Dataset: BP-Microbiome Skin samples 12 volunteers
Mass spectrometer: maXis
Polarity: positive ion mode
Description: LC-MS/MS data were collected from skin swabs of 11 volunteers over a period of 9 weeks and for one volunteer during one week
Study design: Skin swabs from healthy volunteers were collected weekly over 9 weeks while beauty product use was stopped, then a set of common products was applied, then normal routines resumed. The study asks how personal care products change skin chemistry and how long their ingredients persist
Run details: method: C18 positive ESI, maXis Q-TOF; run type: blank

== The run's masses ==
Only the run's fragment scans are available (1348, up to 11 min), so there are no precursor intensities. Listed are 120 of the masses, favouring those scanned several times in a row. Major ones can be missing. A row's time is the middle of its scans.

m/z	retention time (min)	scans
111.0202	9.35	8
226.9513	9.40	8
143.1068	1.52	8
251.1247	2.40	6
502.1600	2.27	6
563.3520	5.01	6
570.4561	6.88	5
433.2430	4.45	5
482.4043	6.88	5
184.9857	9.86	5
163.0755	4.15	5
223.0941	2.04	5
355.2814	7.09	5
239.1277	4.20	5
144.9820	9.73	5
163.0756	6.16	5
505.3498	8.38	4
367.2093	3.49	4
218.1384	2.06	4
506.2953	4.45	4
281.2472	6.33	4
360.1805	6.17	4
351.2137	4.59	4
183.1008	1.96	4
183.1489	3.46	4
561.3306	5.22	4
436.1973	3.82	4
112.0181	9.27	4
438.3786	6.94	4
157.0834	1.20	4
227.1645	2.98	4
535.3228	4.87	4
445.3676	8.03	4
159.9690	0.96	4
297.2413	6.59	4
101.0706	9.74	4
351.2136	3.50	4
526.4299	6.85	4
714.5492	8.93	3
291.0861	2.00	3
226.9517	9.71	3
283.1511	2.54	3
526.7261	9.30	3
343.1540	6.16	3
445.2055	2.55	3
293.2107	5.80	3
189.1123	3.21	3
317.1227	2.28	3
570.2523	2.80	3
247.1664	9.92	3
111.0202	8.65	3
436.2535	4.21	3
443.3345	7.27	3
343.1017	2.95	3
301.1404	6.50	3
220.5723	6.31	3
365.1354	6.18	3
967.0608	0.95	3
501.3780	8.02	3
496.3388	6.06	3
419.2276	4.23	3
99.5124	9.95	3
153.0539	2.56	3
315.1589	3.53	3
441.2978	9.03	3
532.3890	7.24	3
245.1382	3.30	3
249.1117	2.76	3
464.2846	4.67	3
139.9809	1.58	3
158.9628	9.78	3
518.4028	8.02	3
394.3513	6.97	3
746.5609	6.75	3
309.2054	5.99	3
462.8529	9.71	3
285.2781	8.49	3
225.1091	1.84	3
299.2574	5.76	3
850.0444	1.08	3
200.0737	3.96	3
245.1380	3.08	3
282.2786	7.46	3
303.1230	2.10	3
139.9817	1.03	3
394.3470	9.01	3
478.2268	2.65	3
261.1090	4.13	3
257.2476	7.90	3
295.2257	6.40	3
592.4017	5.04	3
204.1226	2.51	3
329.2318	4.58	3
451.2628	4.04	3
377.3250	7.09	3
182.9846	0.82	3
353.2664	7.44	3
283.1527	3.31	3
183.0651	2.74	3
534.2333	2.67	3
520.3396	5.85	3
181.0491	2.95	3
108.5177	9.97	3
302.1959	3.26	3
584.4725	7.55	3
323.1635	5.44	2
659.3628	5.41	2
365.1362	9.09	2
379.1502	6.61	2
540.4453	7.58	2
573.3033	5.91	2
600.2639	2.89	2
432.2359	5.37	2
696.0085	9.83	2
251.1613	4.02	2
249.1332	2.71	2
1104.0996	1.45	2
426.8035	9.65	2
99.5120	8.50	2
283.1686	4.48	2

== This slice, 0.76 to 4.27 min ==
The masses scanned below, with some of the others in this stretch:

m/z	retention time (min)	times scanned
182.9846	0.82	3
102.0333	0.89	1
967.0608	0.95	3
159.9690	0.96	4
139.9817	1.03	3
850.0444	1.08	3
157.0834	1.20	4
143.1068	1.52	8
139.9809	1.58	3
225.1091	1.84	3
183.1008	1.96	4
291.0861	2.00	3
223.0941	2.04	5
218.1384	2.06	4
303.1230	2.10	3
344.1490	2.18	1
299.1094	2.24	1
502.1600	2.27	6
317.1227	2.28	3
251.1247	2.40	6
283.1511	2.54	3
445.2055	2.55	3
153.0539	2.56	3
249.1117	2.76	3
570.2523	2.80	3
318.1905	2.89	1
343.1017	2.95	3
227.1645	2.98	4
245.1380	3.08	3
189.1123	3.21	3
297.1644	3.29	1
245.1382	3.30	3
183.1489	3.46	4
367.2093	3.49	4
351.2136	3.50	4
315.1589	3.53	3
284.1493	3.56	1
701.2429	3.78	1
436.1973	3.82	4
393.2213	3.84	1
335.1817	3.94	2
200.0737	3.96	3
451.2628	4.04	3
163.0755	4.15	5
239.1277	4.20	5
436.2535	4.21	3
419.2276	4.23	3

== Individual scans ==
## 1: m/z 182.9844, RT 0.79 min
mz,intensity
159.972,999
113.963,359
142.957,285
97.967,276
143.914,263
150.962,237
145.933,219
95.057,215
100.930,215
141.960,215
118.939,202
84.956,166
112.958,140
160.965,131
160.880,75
Reads as inorganic or metal-containing ion. This scan alone may not settle the call.

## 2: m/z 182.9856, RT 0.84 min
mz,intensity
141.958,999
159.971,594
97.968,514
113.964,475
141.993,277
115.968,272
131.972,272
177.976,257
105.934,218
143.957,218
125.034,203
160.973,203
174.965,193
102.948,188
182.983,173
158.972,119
Reads as inorganic or metal-containing ion.

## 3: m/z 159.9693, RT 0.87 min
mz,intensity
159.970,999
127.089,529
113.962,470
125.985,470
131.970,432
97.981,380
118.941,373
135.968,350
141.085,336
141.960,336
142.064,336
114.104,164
Best ion formula, uncertain: C4H2NO4S+. This scan alone may not settle the call. Much of the strong signal is not assigned to this ion.

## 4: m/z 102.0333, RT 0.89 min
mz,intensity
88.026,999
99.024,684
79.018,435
Best ion formula, uncertain: C7H4N+. Possibly formed in the source. Much of the strong signal is not assigned to this ion.

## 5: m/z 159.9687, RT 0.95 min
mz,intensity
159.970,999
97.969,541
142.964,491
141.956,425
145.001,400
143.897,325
Best ion formula, uncertain: C4H2NO4S+. This scan alone may not settle the call.

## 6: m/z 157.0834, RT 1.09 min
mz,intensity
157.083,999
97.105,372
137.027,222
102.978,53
Best ion formula, uncertain: C6H14NaO3+. Another ion of the same compound would help confirm this.

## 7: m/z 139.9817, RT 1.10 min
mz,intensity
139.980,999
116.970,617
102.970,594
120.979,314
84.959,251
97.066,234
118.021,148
Reads as inorganic or metal-containing ion.

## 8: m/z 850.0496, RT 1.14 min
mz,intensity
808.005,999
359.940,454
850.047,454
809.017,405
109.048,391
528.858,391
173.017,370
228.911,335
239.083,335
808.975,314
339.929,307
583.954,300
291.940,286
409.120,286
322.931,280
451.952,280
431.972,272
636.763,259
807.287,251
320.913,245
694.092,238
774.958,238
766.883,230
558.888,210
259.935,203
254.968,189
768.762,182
Neutral losses: C3H6 to 808.005. Small ions: 109.048 C3H9O4+.

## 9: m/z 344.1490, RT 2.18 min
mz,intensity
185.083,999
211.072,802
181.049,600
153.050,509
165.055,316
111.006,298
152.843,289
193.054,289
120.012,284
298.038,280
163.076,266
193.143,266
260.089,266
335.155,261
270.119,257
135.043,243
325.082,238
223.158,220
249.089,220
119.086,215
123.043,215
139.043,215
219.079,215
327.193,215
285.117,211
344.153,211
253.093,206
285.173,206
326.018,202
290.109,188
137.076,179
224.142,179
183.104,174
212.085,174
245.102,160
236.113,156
Best ion formula, uncertain: C19H22NO5+. Much of the strong signal is not assigned to this ion.

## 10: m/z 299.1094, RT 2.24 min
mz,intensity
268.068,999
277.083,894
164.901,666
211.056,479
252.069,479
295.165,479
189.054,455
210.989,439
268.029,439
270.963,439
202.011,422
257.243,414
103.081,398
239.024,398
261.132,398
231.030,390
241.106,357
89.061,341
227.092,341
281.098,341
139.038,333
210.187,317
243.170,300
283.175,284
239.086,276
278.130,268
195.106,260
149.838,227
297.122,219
Neutral losses: H2O to 281.098, CH5N to 268.068. Small ions: 89.061 C4H9O2+.

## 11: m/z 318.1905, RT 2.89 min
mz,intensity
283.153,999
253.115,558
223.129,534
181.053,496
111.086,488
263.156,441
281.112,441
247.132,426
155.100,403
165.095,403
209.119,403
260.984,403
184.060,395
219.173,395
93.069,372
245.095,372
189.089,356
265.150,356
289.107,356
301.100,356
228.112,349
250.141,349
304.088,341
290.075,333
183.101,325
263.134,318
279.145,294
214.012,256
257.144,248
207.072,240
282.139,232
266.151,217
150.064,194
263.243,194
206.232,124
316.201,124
Best ion formula, uncertain: C15H28NO6+. This spectrum alone may not be enough to confirm it. Much of the strong signal is not assigned to this ion.

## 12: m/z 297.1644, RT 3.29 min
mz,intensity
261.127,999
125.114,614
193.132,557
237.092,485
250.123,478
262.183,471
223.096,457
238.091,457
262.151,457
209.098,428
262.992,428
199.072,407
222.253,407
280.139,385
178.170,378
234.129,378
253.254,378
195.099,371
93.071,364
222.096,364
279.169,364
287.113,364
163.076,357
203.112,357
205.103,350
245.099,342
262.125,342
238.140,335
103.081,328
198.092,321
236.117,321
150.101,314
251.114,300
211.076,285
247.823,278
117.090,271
Neutral losses: NH3 to 280.139, H2O + NH3 to 262.125, C3H9N to 238.091. Small ions: 93.071 C7H9+.

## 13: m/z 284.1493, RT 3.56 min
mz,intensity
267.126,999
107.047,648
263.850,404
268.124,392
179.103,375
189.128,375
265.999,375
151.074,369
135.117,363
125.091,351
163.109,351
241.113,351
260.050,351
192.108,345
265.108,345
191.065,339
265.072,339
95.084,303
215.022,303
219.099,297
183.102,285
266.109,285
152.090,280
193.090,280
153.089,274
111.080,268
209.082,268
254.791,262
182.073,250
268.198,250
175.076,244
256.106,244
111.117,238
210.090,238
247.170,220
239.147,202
Small ions: 135.117 C10H15+, 111.117 C8H15+.

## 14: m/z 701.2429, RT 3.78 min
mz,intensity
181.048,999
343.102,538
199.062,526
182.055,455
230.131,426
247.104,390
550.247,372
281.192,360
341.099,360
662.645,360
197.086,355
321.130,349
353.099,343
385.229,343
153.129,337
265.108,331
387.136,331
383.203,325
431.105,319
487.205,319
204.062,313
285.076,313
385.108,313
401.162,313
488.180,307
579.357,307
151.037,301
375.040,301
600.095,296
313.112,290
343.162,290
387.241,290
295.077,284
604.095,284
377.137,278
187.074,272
Neutral losses: C12H20O10 to 377.137. Small ions: 153.129 C10H17O+.

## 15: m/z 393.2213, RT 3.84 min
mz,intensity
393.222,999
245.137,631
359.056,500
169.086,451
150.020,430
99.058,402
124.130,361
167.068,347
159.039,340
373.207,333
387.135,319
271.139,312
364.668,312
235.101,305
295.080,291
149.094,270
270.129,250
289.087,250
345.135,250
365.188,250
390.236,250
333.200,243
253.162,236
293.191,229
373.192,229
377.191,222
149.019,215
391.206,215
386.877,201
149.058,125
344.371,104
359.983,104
Neutral losses: C2H4 to 365.188, C2H4O2 to 333.200.

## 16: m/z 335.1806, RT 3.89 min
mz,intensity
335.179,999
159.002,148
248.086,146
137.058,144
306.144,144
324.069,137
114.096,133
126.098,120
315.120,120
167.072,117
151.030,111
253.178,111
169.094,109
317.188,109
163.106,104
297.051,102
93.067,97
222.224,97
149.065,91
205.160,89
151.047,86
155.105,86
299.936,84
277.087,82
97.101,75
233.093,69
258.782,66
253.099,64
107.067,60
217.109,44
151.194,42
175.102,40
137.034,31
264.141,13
Best ion formula, uncertain: C17H28NaO5+. Another ion of the same compound would help confirm this.

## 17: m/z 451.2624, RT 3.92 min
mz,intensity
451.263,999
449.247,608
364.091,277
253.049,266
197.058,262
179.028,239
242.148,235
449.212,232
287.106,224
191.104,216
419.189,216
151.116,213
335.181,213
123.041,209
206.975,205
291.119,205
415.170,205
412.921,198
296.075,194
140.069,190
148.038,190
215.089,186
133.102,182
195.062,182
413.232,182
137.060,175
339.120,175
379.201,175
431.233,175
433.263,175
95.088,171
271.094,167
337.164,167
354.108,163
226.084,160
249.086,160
Small ions: 133.102 C10H13+.

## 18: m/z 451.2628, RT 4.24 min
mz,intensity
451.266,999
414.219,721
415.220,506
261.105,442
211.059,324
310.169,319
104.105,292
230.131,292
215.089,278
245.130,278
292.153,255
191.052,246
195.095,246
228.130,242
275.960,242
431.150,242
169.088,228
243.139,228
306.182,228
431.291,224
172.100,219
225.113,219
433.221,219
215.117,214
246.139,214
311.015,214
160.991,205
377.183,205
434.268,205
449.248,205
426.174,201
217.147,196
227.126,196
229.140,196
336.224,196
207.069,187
Unknown.

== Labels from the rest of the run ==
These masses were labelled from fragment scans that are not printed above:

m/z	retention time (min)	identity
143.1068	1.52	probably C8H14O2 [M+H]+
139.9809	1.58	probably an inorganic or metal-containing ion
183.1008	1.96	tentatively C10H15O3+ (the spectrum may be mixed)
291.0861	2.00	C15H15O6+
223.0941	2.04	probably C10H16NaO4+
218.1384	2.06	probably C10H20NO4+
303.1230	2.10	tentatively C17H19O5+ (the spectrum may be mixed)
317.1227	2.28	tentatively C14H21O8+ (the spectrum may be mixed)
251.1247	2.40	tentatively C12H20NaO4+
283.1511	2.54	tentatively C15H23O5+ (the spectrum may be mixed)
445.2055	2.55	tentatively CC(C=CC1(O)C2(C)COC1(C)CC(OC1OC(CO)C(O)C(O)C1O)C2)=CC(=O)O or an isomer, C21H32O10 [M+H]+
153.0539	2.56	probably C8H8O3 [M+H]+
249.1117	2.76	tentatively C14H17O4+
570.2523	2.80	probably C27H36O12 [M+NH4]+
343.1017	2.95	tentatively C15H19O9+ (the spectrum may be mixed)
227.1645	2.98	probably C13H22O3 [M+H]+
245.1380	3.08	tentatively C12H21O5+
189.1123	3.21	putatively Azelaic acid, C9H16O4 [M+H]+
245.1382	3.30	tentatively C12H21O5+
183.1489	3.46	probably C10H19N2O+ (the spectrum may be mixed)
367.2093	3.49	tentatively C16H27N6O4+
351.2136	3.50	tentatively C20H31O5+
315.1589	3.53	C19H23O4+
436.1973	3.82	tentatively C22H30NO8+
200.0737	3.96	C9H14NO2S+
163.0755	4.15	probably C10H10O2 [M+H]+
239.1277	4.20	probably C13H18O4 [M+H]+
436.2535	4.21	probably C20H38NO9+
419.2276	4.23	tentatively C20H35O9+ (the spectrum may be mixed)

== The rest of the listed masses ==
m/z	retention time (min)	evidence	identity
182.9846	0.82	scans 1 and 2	probably an inorganic or metal-containing ion
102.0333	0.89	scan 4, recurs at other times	tentatively C7H4N+ (the spectrum may be mixed) (perhaps background, or a peak's tail)
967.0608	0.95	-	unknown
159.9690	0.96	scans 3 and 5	tentatively C4H2NO4S+ (the spectrum may be mixed)
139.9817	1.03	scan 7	probably an inorganic or metal-containing ion
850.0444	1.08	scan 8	unknown
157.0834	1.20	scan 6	tentatively C6H14NaO3+
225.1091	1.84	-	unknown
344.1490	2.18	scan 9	tentatively C19H22NO5+ (the spectrum may be mixed)
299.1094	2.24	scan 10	unknown
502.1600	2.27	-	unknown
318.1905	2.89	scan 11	tentatively C15H28NO6+ (the spectrum may be mixed)
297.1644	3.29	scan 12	unknown
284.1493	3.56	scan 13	unknown
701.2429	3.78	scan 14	unknown
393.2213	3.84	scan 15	unknown
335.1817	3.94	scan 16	tentatively C17H28NaO5+
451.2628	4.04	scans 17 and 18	unknown